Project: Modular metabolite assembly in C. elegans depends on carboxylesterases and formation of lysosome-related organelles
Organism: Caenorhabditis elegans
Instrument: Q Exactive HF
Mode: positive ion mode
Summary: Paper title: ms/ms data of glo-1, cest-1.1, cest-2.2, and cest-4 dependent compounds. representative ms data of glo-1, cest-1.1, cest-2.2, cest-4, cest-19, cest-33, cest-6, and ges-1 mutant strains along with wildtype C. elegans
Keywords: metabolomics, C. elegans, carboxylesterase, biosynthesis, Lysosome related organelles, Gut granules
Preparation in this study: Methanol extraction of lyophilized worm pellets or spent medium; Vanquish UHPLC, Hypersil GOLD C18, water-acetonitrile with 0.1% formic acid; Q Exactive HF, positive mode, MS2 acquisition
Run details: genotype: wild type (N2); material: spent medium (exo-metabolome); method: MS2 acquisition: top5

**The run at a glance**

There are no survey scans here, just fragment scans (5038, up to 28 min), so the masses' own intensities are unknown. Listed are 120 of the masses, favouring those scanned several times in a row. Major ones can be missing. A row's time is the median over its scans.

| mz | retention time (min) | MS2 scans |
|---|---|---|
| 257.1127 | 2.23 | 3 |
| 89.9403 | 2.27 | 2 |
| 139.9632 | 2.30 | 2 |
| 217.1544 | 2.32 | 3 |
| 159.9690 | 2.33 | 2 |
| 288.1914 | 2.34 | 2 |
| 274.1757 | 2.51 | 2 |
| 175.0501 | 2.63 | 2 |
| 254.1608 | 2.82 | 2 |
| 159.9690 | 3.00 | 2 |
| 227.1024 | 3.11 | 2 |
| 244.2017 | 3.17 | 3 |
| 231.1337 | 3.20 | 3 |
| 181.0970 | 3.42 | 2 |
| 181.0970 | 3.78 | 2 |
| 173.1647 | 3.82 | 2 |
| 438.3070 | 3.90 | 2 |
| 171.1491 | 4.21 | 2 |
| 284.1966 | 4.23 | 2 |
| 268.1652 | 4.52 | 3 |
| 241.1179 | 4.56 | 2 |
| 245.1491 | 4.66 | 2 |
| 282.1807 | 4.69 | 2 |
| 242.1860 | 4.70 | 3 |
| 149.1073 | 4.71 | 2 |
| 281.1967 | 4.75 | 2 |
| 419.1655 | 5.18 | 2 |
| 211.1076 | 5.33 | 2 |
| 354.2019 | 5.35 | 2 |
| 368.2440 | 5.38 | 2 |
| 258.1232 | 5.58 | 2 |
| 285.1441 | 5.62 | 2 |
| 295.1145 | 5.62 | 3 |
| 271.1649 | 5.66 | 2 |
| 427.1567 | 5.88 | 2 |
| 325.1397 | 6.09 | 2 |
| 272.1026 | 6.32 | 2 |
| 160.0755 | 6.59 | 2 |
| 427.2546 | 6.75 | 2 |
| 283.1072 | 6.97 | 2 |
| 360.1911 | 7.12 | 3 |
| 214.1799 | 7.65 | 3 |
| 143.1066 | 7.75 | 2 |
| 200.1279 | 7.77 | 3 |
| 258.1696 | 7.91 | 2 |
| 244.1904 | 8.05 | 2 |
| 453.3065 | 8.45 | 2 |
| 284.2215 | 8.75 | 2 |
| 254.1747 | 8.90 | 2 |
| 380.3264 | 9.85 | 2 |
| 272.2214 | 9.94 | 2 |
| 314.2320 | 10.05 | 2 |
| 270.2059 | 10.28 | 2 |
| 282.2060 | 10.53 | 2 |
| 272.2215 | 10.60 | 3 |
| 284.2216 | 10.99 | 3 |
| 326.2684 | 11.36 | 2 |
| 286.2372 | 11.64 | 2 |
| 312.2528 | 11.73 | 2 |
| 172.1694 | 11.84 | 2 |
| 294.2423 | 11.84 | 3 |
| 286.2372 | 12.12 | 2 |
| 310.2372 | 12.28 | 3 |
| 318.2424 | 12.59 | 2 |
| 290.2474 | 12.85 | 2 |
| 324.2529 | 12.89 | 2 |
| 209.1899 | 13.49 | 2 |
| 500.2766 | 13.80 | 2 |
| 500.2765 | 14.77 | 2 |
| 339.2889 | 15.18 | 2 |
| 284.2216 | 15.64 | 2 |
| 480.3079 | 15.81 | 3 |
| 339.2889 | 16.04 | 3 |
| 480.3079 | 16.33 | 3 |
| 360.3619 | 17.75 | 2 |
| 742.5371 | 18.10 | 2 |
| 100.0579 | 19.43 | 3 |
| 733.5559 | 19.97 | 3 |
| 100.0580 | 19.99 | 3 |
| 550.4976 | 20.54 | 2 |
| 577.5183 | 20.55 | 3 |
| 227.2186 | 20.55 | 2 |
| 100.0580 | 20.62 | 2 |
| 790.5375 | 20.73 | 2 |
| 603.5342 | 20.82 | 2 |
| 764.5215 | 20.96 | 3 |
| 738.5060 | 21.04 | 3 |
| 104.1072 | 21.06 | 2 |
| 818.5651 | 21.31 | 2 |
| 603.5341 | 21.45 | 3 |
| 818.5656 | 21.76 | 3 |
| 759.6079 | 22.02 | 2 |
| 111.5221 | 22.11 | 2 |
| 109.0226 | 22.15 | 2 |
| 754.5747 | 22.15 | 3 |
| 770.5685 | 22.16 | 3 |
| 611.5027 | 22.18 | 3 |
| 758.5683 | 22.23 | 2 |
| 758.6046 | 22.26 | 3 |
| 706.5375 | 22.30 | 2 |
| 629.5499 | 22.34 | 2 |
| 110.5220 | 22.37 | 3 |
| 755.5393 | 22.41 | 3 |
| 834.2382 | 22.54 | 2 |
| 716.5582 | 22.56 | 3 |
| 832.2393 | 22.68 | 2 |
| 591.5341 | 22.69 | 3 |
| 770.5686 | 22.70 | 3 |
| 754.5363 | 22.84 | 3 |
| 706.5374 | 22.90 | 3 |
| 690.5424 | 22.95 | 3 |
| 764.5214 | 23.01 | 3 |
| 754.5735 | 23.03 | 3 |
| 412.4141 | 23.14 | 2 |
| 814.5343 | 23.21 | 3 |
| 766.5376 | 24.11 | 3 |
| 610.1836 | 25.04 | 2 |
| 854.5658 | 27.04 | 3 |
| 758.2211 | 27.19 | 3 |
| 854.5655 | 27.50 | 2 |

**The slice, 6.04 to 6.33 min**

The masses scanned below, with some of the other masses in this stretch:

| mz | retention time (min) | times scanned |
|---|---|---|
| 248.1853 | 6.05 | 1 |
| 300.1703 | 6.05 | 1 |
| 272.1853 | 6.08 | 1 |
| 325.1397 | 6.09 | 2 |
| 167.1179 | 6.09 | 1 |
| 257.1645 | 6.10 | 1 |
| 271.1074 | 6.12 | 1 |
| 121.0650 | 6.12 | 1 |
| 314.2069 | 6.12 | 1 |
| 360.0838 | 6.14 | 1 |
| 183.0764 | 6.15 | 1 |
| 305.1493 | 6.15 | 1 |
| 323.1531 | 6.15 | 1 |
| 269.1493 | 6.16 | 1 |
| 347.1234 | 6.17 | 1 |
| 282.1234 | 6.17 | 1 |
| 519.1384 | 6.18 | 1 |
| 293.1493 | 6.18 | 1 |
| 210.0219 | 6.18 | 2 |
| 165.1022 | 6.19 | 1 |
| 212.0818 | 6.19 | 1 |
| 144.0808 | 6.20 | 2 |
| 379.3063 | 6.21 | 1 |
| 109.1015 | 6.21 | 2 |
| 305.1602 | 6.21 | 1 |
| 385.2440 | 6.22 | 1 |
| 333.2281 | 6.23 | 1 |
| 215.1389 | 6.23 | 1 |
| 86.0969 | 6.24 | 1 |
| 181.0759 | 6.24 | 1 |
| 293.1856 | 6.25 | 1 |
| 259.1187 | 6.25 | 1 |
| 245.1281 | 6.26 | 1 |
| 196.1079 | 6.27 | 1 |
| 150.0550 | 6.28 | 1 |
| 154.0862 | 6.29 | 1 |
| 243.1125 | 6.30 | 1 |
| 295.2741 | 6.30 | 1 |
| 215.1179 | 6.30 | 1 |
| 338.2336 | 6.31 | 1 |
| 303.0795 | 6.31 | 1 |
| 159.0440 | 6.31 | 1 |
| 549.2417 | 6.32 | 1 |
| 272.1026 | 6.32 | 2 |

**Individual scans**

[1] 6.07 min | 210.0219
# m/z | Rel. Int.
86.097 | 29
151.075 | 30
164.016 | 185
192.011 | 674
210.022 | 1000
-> Best ion formula, uncertain: C9H8NO3S+.
Peak formulas, by exact mass:
  210.022 precursor
  192.011 C9H6NO2S+ loss of H2O
  164.016 C8H6NOS+ loss of CH2O2

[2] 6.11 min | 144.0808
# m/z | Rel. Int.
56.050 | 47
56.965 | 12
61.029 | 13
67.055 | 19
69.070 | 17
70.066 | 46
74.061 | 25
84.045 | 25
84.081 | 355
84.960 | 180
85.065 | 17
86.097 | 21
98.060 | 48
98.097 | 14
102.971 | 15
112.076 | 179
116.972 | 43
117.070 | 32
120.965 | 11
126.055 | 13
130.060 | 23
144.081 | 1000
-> Best ion formula, uncertain: C10H10N+.

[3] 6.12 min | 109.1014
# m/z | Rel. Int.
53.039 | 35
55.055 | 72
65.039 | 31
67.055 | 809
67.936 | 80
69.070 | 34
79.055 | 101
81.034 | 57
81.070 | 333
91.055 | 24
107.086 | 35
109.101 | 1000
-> Composition C8H13+; not identified further.
Peak formulas, by exact mass:
  109.101 precursor
  81.070 C6H9+ loss of C2H4
  79.055 C6H7+ loss of C2H6
  69.070 C5H9+ loss of C3H4
  67.055 C5H7+ loss of C3H6
  55.055 C4H7+ loss of C4H6
  53.039 C4H5+ loss of C4H8

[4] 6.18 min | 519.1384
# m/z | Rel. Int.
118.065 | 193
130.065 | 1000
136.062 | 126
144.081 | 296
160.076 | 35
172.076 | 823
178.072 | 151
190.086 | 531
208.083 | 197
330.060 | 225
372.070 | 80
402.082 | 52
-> Fragments with one fitting formula: 144.081 C10H10N+, 136.062 C5H6N5+, 130.065 C9H8N+, 118.065 C8H8N+. Commonly read as 130.065 (indole methylene), though other structures fit.

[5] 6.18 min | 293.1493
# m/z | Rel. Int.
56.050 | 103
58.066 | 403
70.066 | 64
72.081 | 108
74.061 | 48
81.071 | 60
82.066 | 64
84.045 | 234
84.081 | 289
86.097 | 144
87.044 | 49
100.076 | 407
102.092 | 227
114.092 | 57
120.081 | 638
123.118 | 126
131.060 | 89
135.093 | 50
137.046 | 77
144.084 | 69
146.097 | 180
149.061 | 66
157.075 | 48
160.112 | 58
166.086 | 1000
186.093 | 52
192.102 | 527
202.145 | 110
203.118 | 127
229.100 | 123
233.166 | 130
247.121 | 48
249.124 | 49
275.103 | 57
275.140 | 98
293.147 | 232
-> C15H21N2O4+; most likely C15H20N2O4 as [M+H]+. No structure assigned. Likely class: Carboxylic acids and derivatives.
Peak formulas, by exact mass:
  293.147 precursor
  275.140 C15H19N2O3+ loss of H2O
  249.124 C13H17N2O3+ loss of C2H4O
  203.118 C12H15N2O+ loss of C3H6O3
  192.102 C11H14NO2+
  186.093 C12H12NO+
  166.086 C9H12NO2+
  160.112 C11H14N+
  146.097 C10H12N+
  135.093 C8H11N2+
  131.060 C8H7N2+
  123.118 C9H15+
  120.081 C8H10N+
  114.092 C6H12NO+
  102.092 C5H12NO+
  100.076 C5H10NO+
  87.044 C4H7O2+
  86.097 C5H12N+
  84.081 C5H10N+
  84.045 C4H6NO+
  82.066 C5H8N+
  81.071 C6H9+
  74.061 C3H8NO+
  72.081 C4H10N+
  70.066 C4H8N+
  58.066 C3H8N+
  56.050 C3H6N+

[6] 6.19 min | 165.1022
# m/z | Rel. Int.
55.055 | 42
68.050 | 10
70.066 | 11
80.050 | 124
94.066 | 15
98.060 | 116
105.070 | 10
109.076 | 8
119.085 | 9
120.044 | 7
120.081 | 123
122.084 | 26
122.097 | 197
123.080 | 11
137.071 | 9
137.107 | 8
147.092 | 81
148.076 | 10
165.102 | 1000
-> Composition C9H13N2O+; not identified further.
Peak formulas, by exact mass:
  165.102 precursor
  148.076 C9H10NO+ loss of NH3
  147.092 C9H11N2+ loss of H2O
  137.107 C8H13N2+ loss of CO
  137.071 C7H9N2O+ loss of C2H4
  123.080 C8H11O+ loss of CH2N2
  122.097 C8H12N+ loss of HNCO
  120.081 C8H10N+ loss of CH3NO
  105.070 C8H9+ loss of CH4N2O
  98.060 C5H8NO+ loss of C4H5N
  94.066 C6H8N+ loss of C3H5NO
  80.050 C5H6N+ loss of C4H7NO
  70.066 C4H8N+ loss of C5H5NO
  68.050 C4H6N+ loss of C5H7NO
  55.055 C4H7+

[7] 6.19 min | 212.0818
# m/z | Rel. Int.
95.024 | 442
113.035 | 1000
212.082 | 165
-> Fragments with one fitting formula: 95.024 C4H3N2O+.

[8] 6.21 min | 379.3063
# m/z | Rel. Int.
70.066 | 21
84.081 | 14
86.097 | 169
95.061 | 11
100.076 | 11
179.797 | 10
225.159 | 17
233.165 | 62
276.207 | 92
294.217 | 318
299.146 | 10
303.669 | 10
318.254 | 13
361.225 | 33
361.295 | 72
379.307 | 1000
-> Fragments with one fitting formula: 86.097 C5H12N+, 70.066 C4H8N+. Commonly read as 86.097 (leucine or isoleucine immonium), though other structures fit.

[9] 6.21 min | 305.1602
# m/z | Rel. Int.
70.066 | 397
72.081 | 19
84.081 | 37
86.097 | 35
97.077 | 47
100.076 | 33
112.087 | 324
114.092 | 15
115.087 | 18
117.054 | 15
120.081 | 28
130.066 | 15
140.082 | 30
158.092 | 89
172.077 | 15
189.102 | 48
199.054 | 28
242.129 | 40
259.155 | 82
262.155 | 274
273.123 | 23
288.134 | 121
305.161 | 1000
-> Precursor loses NH3 to 288.134, HNCO to 262.155, CH2O2 to 259.155. Fragments with one fitting formula: 120.081 C8H10N+, 112.087 C5H10N3+, 100.076 C5H10NO+, 97.077 C5H9N2+, 86.097 C5H12N+, 84.081 C5H10N+, 70.066 C4H8N+. Commonly read as 70.066 (proline immonium), though other structures fit.

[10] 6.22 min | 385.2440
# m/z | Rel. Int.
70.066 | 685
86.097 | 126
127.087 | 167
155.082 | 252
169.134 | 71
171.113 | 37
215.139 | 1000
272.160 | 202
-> C18H33N4O5+; most likely C18H32N4O5 as [M+H]+. No structure assigned. Likely class: Polypeptides.
Possible structures for C18H32N4O5 [M+H]+ (probability):
  CC(C)CC(N)C(=O)NCC(=O)N1CCCC1C(=O)NC(C(=O)O)C(C)C (in silico), p=0.11
  CCC(C)C(N)C(=O)NCC(=O)N1CCCC1C(=O)NC(C(=O)O)C(C)C (in silico), p=0.09
  none of these, p=0.80
Peak formulas, by exact mass:
  215.139 C10H19N2O3+
  169.134 C9H17N2O+
  155.082 C7H11N2O2+
  127.087 C6H11N2O+
  86.097 C5H12N+
  70.066 C4H8N+

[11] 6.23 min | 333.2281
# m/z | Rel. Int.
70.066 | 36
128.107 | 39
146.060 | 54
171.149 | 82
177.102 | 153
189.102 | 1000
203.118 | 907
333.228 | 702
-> Formula candidates: C18H29N4O2+ 0.39.

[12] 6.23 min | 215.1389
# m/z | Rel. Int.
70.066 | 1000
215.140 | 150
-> [M+H]+ of C10H18N2O3; a weak lead is H-Pro-Val-OH, CC(C)C(NC(=O)C1CCCN1)C(=O)O or something close to it. Likely class: Carboxylic acids and derivatives.
Peak formulas, by exact mass:
  215.140 precursor
  70.066 C4H8N+

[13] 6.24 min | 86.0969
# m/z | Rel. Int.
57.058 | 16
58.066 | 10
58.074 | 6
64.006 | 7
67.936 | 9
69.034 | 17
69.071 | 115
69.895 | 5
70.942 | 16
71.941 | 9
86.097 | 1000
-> Precursor loses NH3 to 69.071. Fragments with one fitting formula: 69.071 C5H9+.

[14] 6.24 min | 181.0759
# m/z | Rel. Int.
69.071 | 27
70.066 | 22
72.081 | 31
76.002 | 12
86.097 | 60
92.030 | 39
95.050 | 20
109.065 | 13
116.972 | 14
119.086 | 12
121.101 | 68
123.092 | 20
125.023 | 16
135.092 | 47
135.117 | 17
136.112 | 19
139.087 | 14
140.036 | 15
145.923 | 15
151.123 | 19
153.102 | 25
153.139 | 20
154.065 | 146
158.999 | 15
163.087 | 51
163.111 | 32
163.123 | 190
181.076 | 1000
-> Best ion formula, uncertain: C12H9N2+. A better scan would help confirm this.

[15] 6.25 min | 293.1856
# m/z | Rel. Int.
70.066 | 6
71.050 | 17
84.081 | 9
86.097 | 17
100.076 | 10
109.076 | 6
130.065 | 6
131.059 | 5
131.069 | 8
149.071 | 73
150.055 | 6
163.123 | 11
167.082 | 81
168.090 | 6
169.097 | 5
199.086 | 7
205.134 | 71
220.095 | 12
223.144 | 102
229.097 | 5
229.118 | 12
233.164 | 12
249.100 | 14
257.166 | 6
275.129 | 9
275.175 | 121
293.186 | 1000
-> C16H25N2O3+; most likely C16H24N2O3 as [M+H]+. No structure assigned.
Peak formulas, by exact mass:
  293.186 precursor
  275.175 C16H23N2O2+ loss of H2O
  257.166 C16H21N2O+ loss of 2 H2O
  223.144 C12H19N2O2+ loss of C4H6O
  205.134 C12H17N2O+ loss of C4H8O2
  169.097 C8H13N2O2+
  167.082 C8H11N2O2+
  163.123 C10H15N2+
  150.055 C8H8NO2+
  149.071 C8H9N2O+
  130.065 C9H8N+
  109.076 C6H9N2+
  100.076 C5H10NO+
  86.097 C5H12N+
  84.081 C5H10N+
  71.050 C4H7O+
  70.066 C4H8N+

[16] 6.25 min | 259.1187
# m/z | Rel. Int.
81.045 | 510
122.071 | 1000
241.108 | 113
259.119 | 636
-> C13H15N4O2+; most likely C13H14N4O2 as [M+H]+. No structure assigned.
Possible structures for C13H14N4O2 [M+H]+ (probability):
  Cc1ncc(CNc2ccc(C(=O)O)cc2)c(N)n1 (in silico), p=0.15
  none of these, p=0.85
Peak formulas, by exact mass:
  259.119 precursor
  241.108 C13H13N4O+ loss of H2O
  122.071 C6H8N3+
  81.045 C4H5N2+

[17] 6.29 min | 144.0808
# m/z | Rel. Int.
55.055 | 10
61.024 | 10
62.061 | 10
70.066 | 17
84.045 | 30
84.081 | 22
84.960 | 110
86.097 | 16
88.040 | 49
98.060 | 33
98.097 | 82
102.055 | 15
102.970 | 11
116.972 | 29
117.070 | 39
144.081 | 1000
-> Best ion formula, uncertain: C10H10N+.

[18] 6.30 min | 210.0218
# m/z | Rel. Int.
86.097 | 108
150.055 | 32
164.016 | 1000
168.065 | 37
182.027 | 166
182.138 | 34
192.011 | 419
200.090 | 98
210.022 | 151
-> C9H8NO3S+; most likely C9H7NO3S as [M+H]+. No structure assigned.
Peak formulas, by exact mass:
  210.022 precursor
  192.011 C9H6NO2S+ loss of H2O
  182.027 C8H8NO2S+ loss of CO
  164.016 C8H6NOS+ loss of CH2O2

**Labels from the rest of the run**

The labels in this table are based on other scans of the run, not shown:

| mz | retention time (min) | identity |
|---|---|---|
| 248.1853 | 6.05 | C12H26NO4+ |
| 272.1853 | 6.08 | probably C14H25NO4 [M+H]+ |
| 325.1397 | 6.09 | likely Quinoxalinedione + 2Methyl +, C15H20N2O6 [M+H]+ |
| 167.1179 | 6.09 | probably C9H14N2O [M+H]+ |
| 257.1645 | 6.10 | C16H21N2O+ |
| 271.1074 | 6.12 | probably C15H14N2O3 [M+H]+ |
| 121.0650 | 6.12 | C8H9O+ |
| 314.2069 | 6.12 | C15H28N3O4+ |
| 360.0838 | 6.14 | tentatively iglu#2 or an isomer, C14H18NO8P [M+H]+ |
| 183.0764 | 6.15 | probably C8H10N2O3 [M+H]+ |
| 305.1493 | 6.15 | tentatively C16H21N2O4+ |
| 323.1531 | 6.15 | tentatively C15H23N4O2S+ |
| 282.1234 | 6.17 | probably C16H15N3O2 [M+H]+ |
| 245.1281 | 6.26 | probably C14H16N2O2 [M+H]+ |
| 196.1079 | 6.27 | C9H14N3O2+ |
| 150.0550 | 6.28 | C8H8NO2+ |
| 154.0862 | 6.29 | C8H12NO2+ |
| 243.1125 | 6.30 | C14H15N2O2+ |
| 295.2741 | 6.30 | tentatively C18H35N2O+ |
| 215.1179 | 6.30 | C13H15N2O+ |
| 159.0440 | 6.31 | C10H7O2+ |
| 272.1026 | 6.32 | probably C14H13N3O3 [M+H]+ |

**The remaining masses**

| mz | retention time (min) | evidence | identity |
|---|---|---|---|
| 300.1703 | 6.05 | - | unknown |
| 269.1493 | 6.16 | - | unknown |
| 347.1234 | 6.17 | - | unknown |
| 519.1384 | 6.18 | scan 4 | unknown |
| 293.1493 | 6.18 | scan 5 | probably C15H20N2O4 [M+H]+ |
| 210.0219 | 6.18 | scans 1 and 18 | probably C9H7NO3S [M+H]+ |
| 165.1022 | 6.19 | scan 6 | C9H13N2O+ |
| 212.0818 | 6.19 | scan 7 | unknown |
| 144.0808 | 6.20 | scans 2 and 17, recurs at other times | tentatively C10H10N+ (perhaps background, or a peak's tail) |
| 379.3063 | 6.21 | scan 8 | unknown |
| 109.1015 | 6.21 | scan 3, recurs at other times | C8H13+ (perhaps background, or a peak's tail) |
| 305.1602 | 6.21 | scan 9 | unknown |
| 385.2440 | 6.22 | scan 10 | probably C18H32N4O5 [M+H]+ |
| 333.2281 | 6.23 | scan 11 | unknown |
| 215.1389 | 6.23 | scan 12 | tentatively H-Pro-Val-OH or an isomer, C10H18N2O3 [M+H]+ |
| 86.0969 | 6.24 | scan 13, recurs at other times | unknown (perhaps background, or a peak's tail) |
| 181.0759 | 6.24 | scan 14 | tentatively C12H9N2+ |
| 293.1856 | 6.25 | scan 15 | probably C16H24N2O3 [M+H]+ |
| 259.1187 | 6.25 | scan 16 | probably C13H14N4O2 [M+H]+ |
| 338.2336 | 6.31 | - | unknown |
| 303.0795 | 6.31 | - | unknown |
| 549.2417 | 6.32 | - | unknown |